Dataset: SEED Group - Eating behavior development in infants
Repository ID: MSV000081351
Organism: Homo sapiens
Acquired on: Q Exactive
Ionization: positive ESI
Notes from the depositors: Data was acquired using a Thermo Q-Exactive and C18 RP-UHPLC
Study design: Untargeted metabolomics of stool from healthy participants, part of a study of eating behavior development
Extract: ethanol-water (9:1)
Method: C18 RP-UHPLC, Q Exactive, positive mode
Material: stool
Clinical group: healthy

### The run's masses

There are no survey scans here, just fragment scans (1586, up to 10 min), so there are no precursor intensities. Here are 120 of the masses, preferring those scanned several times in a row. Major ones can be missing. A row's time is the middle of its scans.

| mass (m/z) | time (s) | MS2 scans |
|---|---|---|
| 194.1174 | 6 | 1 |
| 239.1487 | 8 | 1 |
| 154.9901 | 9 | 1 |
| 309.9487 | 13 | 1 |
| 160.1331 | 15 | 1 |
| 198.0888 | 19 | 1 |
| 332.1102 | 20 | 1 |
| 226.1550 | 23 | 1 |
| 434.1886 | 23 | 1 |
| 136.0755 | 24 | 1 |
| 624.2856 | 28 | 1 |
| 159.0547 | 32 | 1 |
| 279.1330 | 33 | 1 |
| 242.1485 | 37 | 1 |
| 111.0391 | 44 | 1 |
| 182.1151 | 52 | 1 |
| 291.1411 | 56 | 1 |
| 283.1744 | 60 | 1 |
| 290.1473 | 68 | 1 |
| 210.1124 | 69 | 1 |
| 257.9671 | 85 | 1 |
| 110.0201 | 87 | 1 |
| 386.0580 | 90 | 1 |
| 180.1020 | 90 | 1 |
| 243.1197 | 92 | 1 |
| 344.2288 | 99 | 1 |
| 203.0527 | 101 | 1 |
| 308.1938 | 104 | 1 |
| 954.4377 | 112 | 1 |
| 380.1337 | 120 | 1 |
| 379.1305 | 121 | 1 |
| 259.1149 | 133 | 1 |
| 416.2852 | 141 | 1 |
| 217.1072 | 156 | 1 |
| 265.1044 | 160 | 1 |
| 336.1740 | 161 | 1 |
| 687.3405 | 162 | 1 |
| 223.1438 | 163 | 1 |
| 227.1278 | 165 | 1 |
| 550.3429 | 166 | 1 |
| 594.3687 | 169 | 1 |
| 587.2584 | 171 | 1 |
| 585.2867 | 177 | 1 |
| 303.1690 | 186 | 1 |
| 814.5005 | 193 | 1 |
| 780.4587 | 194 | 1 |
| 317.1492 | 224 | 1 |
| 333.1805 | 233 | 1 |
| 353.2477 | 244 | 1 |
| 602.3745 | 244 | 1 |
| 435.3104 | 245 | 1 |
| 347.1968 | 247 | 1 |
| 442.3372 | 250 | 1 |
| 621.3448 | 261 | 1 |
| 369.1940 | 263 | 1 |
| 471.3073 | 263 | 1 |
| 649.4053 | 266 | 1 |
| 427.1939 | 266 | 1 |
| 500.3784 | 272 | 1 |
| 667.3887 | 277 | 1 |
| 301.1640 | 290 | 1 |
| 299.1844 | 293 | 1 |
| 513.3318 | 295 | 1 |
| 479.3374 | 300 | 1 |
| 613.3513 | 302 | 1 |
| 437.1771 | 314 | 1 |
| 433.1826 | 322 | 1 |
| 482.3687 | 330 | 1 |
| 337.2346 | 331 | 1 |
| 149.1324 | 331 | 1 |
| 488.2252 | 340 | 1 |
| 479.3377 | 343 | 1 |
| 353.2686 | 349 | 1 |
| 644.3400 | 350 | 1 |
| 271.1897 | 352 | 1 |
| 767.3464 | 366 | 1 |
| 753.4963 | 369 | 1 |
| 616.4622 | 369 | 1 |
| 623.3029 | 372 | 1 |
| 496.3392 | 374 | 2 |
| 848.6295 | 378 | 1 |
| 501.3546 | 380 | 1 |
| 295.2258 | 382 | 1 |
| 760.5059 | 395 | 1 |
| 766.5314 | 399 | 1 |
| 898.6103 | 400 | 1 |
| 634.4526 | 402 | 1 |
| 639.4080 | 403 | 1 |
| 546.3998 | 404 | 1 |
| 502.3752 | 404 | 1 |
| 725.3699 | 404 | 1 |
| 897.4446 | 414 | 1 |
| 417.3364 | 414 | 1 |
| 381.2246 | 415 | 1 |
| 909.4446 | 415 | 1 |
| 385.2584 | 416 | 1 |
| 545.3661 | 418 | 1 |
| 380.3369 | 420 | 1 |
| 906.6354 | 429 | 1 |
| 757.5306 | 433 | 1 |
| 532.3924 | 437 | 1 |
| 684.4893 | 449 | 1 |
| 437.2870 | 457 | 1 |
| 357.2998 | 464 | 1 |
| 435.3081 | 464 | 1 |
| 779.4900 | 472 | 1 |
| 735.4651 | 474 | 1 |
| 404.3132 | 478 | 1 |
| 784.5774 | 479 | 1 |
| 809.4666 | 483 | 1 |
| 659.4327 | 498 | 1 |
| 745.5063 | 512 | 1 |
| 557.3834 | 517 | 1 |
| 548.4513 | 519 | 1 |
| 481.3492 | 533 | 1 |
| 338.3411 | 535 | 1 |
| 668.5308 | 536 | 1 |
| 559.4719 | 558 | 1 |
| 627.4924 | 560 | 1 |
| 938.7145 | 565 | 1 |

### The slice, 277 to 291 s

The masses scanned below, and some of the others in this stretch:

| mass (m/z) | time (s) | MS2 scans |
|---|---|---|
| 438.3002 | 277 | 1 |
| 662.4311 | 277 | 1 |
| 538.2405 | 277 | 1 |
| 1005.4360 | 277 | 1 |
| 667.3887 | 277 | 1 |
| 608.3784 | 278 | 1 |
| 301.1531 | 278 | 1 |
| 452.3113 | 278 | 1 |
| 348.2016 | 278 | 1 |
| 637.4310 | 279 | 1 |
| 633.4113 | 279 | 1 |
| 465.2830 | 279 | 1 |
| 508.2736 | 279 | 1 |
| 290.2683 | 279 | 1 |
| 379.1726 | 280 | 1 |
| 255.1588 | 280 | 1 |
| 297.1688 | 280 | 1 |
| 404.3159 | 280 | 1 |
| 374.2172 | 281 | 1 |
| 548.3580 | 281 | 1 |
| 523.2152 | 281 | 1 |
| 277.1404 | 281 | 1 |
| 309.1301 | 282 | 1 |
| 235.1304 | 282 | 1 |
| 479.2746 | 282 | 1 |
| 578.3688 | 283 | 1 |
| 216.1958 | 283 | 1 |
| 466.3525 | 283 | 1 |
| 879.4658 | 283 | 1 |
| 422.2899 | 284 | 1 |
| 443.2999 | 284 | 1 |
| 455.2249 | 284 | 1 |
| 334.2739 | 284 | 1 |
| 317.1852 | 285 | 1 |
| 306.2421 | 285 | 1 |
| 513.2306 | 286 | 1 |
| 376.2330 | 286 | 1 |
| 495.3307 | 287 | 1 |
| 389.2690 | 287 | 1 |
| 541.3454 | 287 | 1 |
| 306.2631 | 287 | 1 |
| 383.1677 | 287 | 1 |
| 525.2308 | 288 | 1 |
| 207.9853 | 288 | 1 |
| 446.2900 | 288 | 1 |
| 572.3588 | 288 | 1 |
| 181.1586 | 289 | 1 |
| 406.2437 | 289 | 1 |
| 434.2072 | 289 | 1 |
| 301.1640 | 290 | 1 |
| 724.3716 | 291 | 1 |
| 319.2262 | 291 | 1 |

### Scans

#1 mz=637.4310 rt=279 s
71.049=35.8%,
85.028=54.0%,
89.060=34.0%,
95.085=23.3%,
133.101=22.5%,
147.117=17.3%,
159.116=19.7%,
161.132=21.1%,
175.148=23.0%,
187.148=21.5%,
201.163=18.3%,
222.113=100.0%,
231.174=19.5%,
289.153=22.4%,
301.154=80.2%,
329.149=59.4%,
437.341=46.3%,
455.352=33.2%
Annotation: Likely formula C36H60O9 ([M+H]+, ion C36H61O9+). Confidence 0.98.
Peaks: m/z 455.352 C30H47O3+; m/z 231.174 C16H23O+; m/z 201.163 C15H21+; m/z 187.148 C14H19+; m/z 175.148 C13H19+; m/z 161.132 C12H17+; m/z 159.116 C12H15+; m/z 147.117 C11H15+; m/z 95.085 C7H11+; m/z 85.028 C4H5O2+; m/z 71.049 C4H7O+

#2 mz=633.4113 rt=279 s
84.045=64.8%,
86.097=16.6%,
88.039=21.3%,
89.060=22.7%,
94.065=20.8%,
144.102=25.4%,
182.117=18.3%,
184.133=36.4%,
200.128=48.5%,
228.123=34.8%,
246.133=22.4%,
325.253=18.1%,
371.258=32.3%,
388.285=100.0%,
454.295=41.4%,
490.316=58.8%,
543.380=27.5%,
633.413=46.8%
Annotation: Small ions: 144.102 C7H14NO2+, 94.065 C6H8N+, 89.060 C4H9O2+, 88.039 C3H6NO2+, 86.097 C5H12N+, 84.045 C4H6NO+. Commonly read as 89.060 (polyethylene glycol unit), 86.097 (leucine or isoleucine immonium), 84.045 (glutamate or glutamine fragment), though other structures fit. Ranked ion formulas (unconfirmed): C35H57N2O8+ 0.42.

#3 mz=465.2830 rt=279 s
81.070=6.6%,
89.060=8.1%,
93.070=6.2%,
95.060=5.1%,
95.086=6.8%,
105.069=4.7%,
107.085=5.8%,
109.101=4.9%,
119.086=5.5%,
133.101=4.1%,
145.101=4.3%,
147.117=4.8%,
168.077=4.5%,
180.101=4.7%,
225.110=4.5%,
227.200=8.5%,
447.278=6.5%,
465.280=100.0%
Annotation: Small ions: 147.117 C11H15+, 145.101 C11H13+, 119.086 C9H11+, 109.101 C8H13+, 107.085 C8H11+, 105.069 C8H9+, 95.086 C7H11+, 95.060 C5H7N2+, 93.070 C7H9+, 89.060 C4H9O2+, 81.070 C6H9+. Commonly read as 89.060 (polyethylene glycol unit), though other structures fit.

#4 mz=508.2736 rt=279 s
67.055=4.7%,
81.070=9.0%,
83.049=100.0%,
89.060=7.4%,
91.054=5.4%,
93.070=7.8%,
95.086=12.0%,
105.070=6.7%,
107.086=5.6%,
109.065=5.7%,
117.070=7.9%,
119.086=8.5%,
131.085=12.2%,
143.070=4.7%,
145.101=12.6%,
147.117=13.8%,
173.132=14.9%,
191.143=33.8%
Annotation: Likely formula C23H38O11 ([M+NH4]+, ion C23H42NO11+). Confidence 0.90.
Peaks: m/z 191.143 C13H19O+; m/z 173.132 C13H17+; m/z 147.117 C11H15+; m/z 145.101 C11H13+; m/z 143.070 C7H11O3+; m/z 131.085 C10H11+; m/z 119.086 C9H11+; m/z 117.070 C9H9+; m/z 109.065 C7H9O+; m/z 107.086 C8H11+; m/z 105.070 C8H9+; m/z 95.086 C7H11+; m/z 93.070 C7H9+; m/z 91.054 C7H7+; m/z 89.060 C4H9O2+; m/z 83.049 C5H7O+; m/z 81.070 C6H9+; m/z 67.055 C5H7+

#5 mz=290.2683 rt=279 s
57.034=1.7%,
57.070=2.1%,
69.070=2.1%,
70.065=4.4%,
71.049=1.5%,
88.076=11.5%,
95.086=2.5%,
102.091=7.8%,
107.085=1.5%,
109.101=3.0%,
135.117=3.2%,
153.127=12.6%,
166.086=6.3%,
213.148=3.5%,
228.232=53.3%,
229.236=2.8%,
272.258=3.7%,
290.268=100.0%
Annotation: Likely 2-[decyl-[2-(2-hydroxyethoxy)ethyl]amino]ethanol, CCCCCCCCCCN(CCO)CCOCCO or a close isomer (C16H35NO3, [M+H]+). Confidence 0.73. Class: Organonitrogen compounds.
Peaks: m/z 290.268 C16H36NO3+ (precursor); m/z 272.258 C16H34NO2+ loss of H2O; m/z 228.232 C14H30NO+ loss of C2H6O2; m/z 153.127 C10H17O+; m/z 135.117 C10H15+; m/z 109.101 C8H13+; m/z 102.091 C5H12NO+; m/z 95.086 C7H11+; m/z 88.076 C4H10NO+; m/z 70.065 C4H8N+

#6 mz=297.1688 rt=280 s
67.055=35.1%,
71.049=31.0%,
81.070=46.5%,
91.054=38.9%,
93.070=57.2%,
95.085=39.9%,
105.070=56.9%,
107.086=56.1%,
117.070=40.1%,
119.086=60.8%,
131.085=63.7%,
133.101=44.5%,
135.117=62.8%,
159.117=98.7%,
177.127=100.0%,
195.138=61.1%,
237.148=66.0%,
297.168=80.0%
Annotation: Precursor loses C2H4O2 to 237.148, C6H10O5 to 135.117. Small ions: 159.117 C12H15+, 135.117 C10H15+, 131.085 C10H11+, 119.086 C9H11+, 117.070 C9H9+, 107.086 C8H11+, 105.070 C8H9+, 95.085 C7H11+, 93.070 C7H9+, 91.054 C7H7+, 81.070 C6H9+, 71.049 C4H7O+, 67.055 C5H7+. Commonly read as 91.054 (benzyl or tropylium), though other structures fit.

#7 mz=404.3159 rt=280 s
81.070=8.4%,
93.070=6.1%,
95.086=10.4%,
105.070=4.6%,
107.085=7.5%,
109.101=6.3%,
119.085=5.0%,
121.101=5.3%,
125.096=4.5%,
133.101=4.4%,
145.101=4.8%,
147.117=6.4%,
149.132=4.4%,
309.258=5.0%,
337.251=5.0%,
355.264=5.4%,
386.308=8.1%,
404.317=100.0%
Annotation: The ion is C25H42NO3+. Confidence 0.97.
Peaks: m/z 404.317 C25H42NO3+ (precursor); m/z 355.264 C24H35O2+; m/z 337.251 C24H33O+; m/z 309.258 C23H33+; m/z 149.132 C11H17+; m/z 147.117 C11H15+; m/z 145.101 C11H13+; m/z 125.096 C8H13O+; m/z 121.101 C9H13+; m/z 119.085 C9H11+; m/z 109.101 C8H13+; m/z 107.085 C8H11+; m/z 105.070 C8H9+; m/z 95.086 C7H11+; m/z 93.070 C7H9+; m/z 81.070 C6H9+

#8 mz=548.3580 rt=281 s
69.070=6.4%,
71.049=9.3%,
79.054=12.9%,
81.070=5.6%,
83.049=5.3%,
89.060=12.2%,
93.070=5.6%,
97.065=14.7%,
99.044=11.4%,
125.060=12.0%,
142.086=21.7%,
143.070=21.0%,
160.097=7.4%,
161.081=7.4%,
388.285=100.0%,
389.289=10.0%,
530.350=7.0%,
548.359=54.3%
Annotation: Tentative composition C31H50NO7+. Confidence 0.85.
Peaks: m/z 548.359 C31H50NO7+ (precursor); m/z 388.285 C24H38NO3+; m/z 161.081 C7H13O4+; m/z 160.097 C7H14NO3+; m/z 143.070 C7H11O3+; m/z 142.086 C7H12NO2+; m/z 125.060 C7H9O2+; m/z 99.044 C5H7O2+; m/z 97.065 C6H9O+; m/z 93.070 C7H9+; m/z 83.049 C5H7O+; m/z 81.070 C6H9+; m/z 79.054 C6H7+; m/z 71.049 C4H7O+; m/z 69.070 C5H9+

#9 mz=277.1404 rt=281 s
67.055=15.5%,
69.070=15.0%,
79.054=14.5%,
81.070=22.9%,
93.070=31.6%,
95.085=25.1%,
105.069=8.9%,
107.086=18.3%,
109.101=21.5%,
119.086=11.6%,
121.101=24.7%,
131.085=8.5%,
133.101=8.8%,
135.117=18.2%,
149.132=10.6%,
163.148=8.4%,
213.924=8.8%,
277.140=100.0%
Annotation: Likely formula C14H22O4 ([M+Na]+, ion C14H22NaO4+). Confidence 0.88.
Peaks: m/z 277.140 C14H22NaO4+ (precursor); m/z 163.148 C12H19+; m/z 149.132 C11H17+; m/z 135.117 C10H15+; m/z 131.085 C10H11+; m/z 121.101 C9H13+; m/z 119.086 C9H11+; m/z 109.101 C8H13+; m/z 107.086 C8H11+; m/z 105.069 C8H9+; m/z 95.085 C7H11+; m/z 93.070 C7H9+; m/z 81.070 C6H9+; m/z 79.054 C6H7+; m/z 69.070 C5H9+; m/z 67.055 C5H7+

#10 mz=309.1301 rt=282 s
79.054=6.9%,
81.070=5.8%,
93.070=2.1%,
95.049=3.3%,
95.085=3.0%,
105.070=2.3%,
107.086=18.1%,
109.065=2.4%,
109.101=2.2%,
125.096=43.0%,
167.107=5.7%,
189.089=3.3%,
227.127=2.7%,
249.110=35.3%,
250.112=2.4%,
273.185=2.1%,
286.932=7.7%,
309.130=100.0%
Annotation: Likely formula C14H22O6 ([M+Na]+, ion C14H22NaO6+). A better scan would help confirm this. Confidence 0.71.
Peaks: m/z 309.130 C14H22NaO6+ (precursor); m/z 249.110 C12H18NaO4+ loss of C2H4O2; m/z 227.127 C12H19O4+ loss of C2H3NaO2; m/z 189.089 C10H14NaO2+; m/z 167.107 C10H15O2+; m/z 125.096 C8H13O+; m/z 109.101 C8H13+; m/z 109.065 C7H9O+; m/z 107.086 C8H11+; m/z 105.070 C8H9+; m/z 95.085 C7H11+; m/z 95.049 C6H7O+; m/z 93.070 C7H9+; m/z 81.070 C6H9+; m/z 79.054 C6H7+

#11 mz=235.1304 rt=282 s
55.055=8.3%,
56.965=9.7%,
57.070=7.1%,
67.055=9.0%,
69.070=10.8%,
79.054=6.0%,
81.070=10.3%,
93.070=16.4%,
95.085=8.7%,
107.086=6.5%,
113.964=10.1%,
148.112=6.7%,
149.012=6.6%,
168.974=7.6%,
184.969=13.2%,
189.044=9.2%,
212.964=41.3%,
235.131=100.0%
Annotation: Tentative composition C12H20NaO3+. Confidence 0.81.
Peaks: m/z 235.131 C12H20NaO3+ (precursor); m/z 107.086 C8H11+; m/z 95.085 C7H11+; m/z 93.070 C7H9+; m/z 81.070 C6H9+; m/z 79.054 C6H7+; m/z 69.070 C5H9+; m/z 67.055 C5H7+; m/z 57.070 C4H9+; m/z 55.055 C4H7+

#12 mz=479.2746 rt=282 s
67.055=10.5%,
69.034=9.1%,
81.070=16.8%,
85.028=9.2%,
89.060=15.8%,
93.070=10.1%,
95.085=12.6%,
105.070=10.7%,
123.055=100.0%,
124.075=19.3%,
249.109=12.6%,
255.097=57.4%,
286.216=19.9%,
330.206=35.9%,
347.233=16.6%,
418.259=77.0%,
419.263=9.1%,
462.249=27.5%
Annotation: Tentative composition C25H39N2O7+. Confidence 0.88.
Peaks: m/z 462.249 C25H36NO7+ loss of NH3; m/z 418.259 C24H36NO5+ loss of CH3NO2; m/z 347.233 C20H31N2O3+; m/z 330.206 C20H28NO3+; m/z 286.216 C19H28NO+; m/z 255.097 C11H15N2O5+; m/z 124.075 C7H10NO+; m/z 123.055 C6H7N2O+; m/z 105.070 C8H9+; m/z 95.085 C7H11+; m/z 93.070 C7H9+; m/z 85.028 C4H5O2+; m/z 81.070 C6H9+; m/z 69.034 C4H5O+; m/z 67.055 C5H7+

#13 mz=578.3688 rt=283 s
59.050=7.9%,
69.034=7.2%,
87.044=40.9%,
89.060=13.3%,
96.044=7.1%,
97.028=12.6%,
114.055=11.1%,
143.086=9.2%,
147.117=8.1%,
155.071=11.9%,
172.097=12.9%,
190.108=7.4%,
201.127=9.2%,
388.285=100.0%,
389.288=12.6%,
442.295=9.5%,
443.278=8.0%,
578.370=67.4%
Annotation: Tentative composition C32H52NO8+. Confidence 0.53.
Peaks: m/z 578.370 C32H52NO8+ (precursor); m/z 443.278 C27H39O5+; m/z 442.295 C27H40NO4+; m/z 388.285 C24H38NO3+; m/z 201.127 C14H17O+; m/z 190.108 C8H16NO4+; m/z 172.097 C8H14NO3+; m/z 155.071 C8H11O3+; m/z 147.117 C11H15+; m/z 143.086 C11H11+; m/z 114.055 C5H8NO2+; m/z 97.028 C5H5O2+; m/z 96.044 C5H6NO+; m/z 87.044 C4H7O2+; m/z 69.034 C4H5O+; m/z 59.050 C3H7O+

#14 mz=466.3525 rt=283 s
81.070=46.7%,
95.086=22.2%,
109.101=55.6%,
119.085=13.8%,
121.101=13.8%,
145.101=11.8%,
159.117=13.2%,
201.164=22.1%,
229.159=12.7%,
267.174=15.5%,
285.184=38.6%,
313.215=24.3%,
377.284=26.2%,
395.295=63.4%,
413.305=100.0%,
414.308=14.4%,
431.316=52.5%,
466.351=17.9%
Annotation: Likely formula C27H44O5 ([M+NH4]+, ion C27H48NO5+). Confidence 0.98. Class: Steroids and steroid derivatives.
Peaks: m/z 466.351 C27H48NO5+ (precursor); m/z 431.316 C27H43O4+ loss of H2O + NH3; m/z 413.305 C27H41O3+ loss of 2 H2O + NH3; m/z 395.295 C27H39O2+; m/z 377.284 C27H37O+; m/z 229.159 C16H21O+; m/z 201.164 C15H21+; m/z 159.117 C12H15+; m/z 145.101 C11H13+; m/z 121.101 C9H13+; m/z 119.085 C9H11+; m/z 109.101 C8H13+; m/z 95.086 C7H11+; m/z 81.070 C6H9+
Structure candidates for C27H44O5 [M+NH4]+, most likely first: 0.16 2-Deoxyecdysone, CC(C(O)CCC(C)(C)O)C1CCC2(O)C3=CC(=O)C4CC(O)CCC4(C)C3CCC12C; 0.09 CC(C)CC1(O)CC(C)C2C1C(=O)C1C3C(O)C(O)C4CC(O)CCC4(C)C3CCC12C; 0.05 22-Deoxyecdysone, CC(CCCC(C)(C)O)C1CCC2(O)C3=CC(=O)C4CC(O)C(O)CC4(C)C3CCC12C; 0.70 other

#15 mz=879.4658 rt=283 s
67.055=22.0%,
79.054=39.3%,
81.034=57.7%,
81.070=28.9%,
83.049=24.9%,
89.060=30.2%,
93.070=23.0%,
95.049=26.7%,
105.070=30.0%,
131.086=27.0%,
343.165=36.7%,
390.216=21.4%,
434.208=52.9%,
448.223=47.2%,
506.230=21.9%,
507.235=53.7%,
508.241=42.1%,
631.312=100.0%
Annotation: Small ions: 131.086 C10H11+, 105.070 C8H9+, 95.049 C6H7O+, 93.070 C7H9+, 89.060 C4H9O2+, 83.049 C5H7O+, 81.070 C6H9+, 81.034 C5H5O+, 79.054 C6H7+, 67.055 C5H7+. Commonly read as 89.060 (polyethylene glycol unit), though other structures fit.

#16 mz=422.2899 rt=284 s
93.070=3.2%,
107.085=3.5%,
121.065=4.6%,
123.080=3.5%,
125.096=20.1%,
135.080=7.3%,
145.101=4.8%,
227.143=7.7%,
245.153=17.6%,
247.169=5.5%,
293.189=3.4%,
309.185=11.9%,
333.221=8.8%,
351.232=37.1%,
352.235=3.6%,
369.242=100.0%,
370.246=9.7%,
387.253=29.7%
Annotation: Likely formula C24H36O5 ([M+NH4]+, ion C24H40NO5+). Confidence 0.98.
Peaks: m/z 387.253 C24H35O4+ loss of H2O + NH3; m/z 369.242 C24H33O3+ loss of 2 H2O + NH3; m/z 351.232 C24H31O2+; m/z 333.221 C24H29O+; m/z 309.185 C21H25O2+; m/z 247.169 C16H23O2+; m/z 245.153 C16H21O2+; m/z 227.143 C16H19O+; m/z 145.101 C11H13+; m/z 135.080 C9H11O+; m/z 125.096 C8H13O+; m/z 121.065 C8H9O+

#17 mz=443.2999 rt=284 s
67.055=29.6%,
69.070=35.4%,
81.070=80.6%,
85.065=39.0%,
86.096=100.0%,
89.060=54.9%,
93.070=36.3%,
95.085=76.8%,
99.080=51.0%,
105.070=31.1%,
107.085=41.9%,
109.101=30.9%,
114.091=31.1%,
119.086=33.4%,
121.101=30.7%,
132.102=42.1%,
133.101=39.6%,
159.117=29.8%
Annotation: Small ions: 159.117 C12H15+, 132.102 C6H14NO2+, 121.101 C9H13+, 119.086 C9H11+, 114.091 C6H12NO+, 109.101 C8H13+, 107.085 C8H11+, 105.070 C8H9+, 99.080 C6H11O+, 95.085 C7H11+, 93.070 C7H9+, 89.060 C4H9O2+, 86.096 C5H12N+, 85.065 C5H9O+, 81.070 C6H9+, 69.070 C5H9+, 67.055 C5H7+. Commonly read as 89.060 (polyethylene glycol unit), 86.096 (leucine or isoleucine immonium), though other structures fit.

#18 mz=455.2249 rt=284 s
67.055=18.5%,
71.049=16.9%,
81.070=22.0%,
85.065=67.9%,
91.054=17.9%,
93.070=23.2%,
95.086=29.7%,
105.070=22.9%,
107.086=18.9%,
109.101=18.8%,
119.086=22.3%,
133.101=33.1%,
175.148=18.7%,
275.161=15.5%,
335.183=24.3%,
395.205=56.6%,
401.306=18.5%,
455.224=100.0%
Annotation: Likely formula C21H36O9 ([M+Na]+, ion C21H36NaO9+). Confidence 0.76.
Peaks: m/z 455.224 C21H36NaO9+ (precursor); m/z 335.183 C17H28NaO5+; m/z 275.161 C15H24NaO3+; m/z 175.148 C13H19+; m/z 119.086 C9H11+; m/z 109.101 C8H13+; m/z 107.086 C8H11+; m/z 105.070 C8H9+; m/z 95.086 C7H11+; m/z 93.070 C7H9+; m/z 91.054 C7H7+; m/z 85.065 C5H9O+; m/z 81.070 C6H9+; m/z 71.049 C4H7O+; m/z 67.055 C5H7+

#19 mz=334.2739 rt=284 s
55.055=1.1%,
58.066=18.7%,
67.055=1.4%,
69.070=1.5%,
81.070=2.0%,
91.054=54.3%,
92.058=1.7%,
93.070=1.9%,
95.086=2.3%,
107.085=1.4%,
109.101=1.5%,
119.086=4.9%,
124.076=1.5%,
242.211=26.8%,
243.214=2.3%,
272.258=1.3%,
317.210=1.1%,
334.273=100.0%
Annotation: Likely formula C21H36NO2 ([M]+, ion C21H36NO2+). Confidence 0.93. Class: Benzene and substituted derivatives.
Peaks: m/z 334.273 C21H36NO2+ (precursor); m/z 242.211 C14H28NO2+ loss of C7H8; m/z 119.086 C9H11+; m/z 95.086 C7H11+; m/z 91.054 C7H7+; m/z 58.066 C3H8N+
Structure candidates for C21H36NO2 [M]+, most likely first: 0.22 C[N+](C)(CCCCCCCCCCCC(=O)O)Cc1ccccc1 (in silico); 0.78 other

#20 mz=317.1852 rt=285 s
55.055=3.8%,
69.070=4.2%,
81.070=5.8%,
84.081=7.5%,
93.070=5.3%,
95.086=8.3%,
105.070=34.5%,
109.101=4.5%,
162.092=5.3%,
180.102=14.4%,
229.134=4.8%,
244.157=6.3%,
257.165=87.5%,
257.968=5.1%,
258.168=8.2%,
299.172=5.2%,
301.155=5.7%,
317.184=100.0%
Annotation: Tentative composition C18H25N2O3+. Confidence 0.56.
Peaks: m/z 317.184 C18H25N2O3+ (precursor); m/z 301.155 C17H21N2O3+ loss of CH4; m/z 257.165 C16H21N2O+ loss of C2H4O2; m/z 229.134 C14H17N2O+ loss of C4H8O2; m/z 180.102 C10H14NO2+; m/z 162.092 C10H12NO+; m/z 109.101 C8H13+; m/z 105.070 C8H9+; m/z 95.086 C7H11+; m/z 93.070 C7H9+; m/z 84.081 C5H10N+; m/z 81.070 C6H9+; m/z 69.070 C5H9+; m/z 55.055 C4H7+

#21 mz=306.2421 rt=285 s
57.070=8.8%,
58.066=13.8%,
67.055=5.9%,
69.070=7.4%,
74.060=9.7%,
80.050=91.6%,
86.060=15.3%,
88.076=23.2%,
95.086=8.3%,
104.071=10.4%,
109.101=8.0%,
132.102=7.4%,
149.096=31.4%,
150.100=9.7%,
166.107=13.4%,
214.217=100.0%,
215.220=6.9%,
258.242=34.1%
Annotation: Ranked ion formulas (unconfirmed): C19H32NO2+ 0.84. Under C19H32NO2+: fragment formulas: 214.217 C13H28NO+, 149.096 C10H13O+, 109.101 C8H13+, 95.086 C7H11+, 69.070 C5H9+, 67.055 C5H7+, 57.070 C4H9+.

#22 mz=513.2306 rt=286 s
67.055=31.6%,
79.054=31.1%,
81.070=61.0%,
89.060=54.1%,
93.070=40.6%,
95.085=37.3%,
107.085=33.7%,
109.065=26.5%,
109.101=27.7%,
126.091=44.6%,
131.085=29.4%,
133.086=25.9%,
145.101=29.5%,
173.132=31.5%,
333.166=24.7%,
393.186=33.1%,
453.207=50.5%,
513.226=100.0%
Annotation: Small ions: 173.132 C13H17+, 145.101 C11H13+, 131.085 C10H11+, 126.091 C7H12NO+, 109.101 C8H13+, 109.065 C7H9O+, 107.085 C8H11+, 95.085 C7H11+, 93.070 C7H9+, 89.060 C4H9O2+, 81.070 C6H9+, 79.054 C6H7+, 67.055 C5H7+. Commonly read as 89.060 (polyethylene glycol unit), though other structures fit.

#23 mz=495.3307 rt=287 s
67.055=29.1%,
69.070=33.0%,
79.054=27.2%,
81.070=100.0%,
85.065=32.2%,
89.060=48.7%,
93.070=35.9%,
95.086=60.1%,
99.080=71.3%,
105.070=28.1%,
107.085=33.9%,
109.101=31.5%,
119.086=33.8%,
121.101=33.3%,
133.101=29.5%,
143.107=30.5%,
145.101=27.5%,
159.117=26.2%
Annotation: Likely formula C28H46O7 ([M+H]+, ion C28H47O7+). Confidence 0.85.
Peaks: m/z 159.117 C12H15+; m/z 145.101 C11H13+; m/z 143.107 C8H15O2+; m/z 121.101 C9H13+; m/z 119.086 C9H11+; m/z 109.101 C8H13+; m/z 107.085 C8H11+; m/z 105.070 C8H9+; m/z 99.080 C6H11O+; m/z 95.086 C7H11+; m/z 93.070 C7H9+; m/z 85.065 C5H9O+; m/z 81.070 C6H9+; m/z 79.054 C6H7+; m/z 69.070 C5H9+; m/z 67.055 C5H7+

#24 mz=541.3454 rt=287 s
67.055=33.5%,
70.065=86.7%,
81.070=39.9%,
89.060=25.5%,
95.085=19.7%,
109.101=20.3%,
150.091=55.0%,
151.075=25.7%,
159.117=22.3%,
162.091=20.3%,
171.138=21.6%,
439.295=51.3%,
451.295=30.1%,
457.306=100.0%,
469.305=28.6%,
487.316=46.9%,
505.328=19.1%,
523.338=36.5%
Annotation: Tentative composition C28H49N2O8+. Confidence 0.59.
Peaks: m/z 523.338 C28H47N2O7+ loss of H2O; m/z 505.328 C28H45N2O6+ loss of 2 H2O; m/z 487.316 C28H43N2O5+ loss of 3 H2O; m/z 469.305 C28H41N2O4+; m/z 457.306 C27H41N2O4+; m/z 451.295 C28H39N2O3+; m/z 439.295 C27H39N2O3+; m/z 171.138 C10H19O2+; m/z 162.091 C10H12NO+; m/z 159.117 C12H15+; m/z 151.075 C9H11O2+; m/z 150.091 C9H12NO+; m/z 109.101 C8H13+; m/z 95.085 C7H11+; m/z 81.070 C6H9+; m/z 70.065 C4H8N+; m/z 67.055 C5H7+

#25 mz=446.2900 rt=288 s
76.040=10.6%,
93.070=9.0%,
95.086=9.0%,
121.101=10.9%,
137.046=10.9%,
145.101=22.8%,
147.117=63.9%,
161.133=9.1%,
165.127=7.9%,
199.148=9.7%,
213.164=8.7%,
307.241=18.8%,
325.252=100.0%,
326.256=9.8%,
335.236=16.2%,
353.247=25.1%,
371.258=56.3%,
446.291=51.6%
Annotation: Likely formula C26H39NO5 ([M+H]+, ion C26H40NO5+). Confidence 0.86. Class: Steroids and steroid derivatives.
Peaks: m/z 446.291 C26H40NO5+ (precursor); m/z 371.258 C24H35O3+ loss of C2H5NO2; m/z 353.247 C24H33O2+ loss of C2H7NO3; m/z 335.236 C24H31O+; m/z 325.252 C23H33O+; m/z 307.241 C23H31+; m/z 213.164 C16H21+; m/z 199.148 C15H19+; m/z 165.127 C11H17O+; m/z 161.133 C12H17+; m/z 147.117 C11H15+; m/z 145.101 C11H13+; m/z 121.101 C9H13+; m/z 95.086 C7H11+; m/z 93.070 C7H9+; m/z 76.040 C2H6NO2+

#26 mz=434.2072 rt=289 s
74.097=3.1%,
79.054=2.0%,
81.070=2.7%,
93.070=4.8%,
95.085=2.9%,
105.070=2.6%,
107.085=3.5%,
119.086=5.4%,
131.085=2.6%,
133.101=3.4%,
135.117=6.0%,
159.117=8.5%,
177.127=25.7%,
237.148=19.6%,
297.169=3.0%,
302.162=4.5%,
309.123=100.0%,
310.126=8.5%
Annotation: Ranked ion formulas (unconfirmed): C25H28N3O4+ 0.73. The first would be C25H27N3O4 as [M+H]+. Under C25H28N3O4+: assigned ions: 309.123 C18H17N2O3+, 237.148 C14H21O3+, 177.127 C12H17O+, 159.117 C12H15+, 135.117 C10H15+, 119.086 C9H11+, 93.070 C7H9+.

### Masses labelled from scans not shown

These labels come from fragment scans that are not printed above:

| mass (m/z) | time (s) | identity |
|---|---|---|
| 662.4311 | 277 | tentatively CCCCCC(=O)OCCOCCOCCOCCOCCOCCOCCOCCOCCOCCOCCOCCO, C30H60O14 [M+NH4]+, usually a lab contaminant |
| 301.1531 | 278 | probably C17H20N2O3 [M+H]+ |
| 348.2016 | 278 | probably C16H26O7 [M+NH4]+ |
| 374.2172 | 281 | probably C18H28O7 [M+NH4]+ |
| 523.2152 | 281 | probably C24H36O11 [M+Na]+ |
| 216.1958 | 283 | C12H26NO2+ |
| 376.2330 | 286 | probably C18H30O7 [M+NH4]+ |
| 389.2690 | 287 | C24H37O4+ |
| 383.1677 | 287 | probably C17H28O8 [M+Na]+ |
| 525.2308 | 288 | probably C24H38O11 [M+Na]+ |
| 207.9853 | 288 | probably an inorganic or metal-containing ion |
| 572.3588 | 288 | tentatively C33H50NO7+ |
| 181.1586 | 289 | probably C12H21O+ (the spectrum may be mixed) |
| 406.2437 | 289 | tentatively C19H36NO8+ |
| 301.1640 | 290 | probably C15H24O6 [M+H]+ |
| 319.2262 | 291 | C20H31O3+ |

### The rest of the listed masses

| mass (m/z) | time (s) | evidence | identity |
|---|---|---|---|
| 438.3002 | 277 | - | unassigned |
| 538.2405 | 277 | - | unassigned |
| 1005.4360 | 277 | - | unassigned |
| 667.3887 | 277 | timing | probably [M+Na]+ of the molecule that gives 662.4311 (C30H60O14), usually a lab contaminant |
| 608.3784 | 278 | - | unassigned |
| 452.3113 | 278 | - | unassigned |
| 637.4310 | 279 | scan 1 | probably C36H60O9 [M+H]+ |
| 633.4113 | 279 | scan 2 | unassigned |
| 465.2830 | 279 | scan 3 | unassigned |
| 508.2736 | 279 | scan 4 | probably C23H38O11 [M+NH4]+ |
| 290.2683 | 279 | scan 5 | likely 2-[decyl-[2-(2-hydroxyethoxy)ethyl]amino]ethanol or an isomer, C16H35NO3 [M+H]+, usually a lab contaminant |
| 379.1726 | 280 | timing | probably [M+Na]+ of the molecule that gives 374.2172 (C18H28O7) |
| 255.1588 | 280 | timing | probably [M+H]+ of the molecule that gives 277.1404 (C14H22O4) |
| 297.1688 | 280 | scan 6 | unassigned |
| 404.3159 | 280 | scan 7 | C25H42NO3+ |
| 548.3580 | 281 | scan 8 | tentatively C31H50NO7+ |
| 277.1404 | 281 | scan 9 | probably C14H22O4 [M+Na]+ |
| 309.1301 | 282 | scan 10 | probably C14H22O6 [M+Na]+ |
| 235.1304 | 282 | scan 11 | tentatively C12H20NaO3+ |
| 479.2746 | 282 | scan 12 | tentatively C25H39N2O7+ |
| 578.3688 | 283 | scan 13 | tentatively C32H52NO8+ |
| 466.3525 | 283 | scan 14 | probably C27H44O5 [M+NH4]+ |
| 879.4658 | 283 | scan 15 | unassigned |
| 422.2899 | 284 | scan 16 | probably C24H36O5 [M+NH4]+ |
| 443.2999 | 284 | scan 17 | unassigned |
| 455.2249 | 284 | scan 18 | probably C21H36O9 [M+Na]+ |
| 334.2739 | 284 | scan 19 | probably C21H36NO2 [M]+ |
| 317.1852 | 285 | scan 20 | tentatively C18H25N2O3+ |
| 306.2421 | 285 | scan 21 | unassigned |
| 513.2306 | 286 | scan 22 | unassigned |
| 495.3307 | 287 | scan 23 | probably C28H46O7 [M+H]+ |
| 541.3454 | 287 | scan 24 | tentatively C28H49N2O8+ |
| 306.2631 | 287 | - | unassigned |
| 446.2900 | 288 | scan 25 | probably C26H39NO5 [M+H]+ |
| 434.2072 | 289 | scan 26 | unassigned |
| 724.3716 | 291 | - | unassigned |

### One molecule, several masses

- At 277 s, 2 masses probably come from one molecule, tentatively CCCCCC(=O)OCCOCCOCCOCCOCCOCCOCCOCCOCCOCCOCCOCCO (C30H60O14), usually a lab contaminant: 662.4311 [M+NH4]+ and 667.3887 [M+Na]+.
- At 281 s, 2 masses probably come from one molecule, C18H28O7: 374.2172 [M+NH4]+ and 379.1726 [M+Na]+.
- At 281 s, 2 masses probably come from one molecule, C14H22O4: 277.1404 [M+Na]+ and 255.1588 [M+H]+.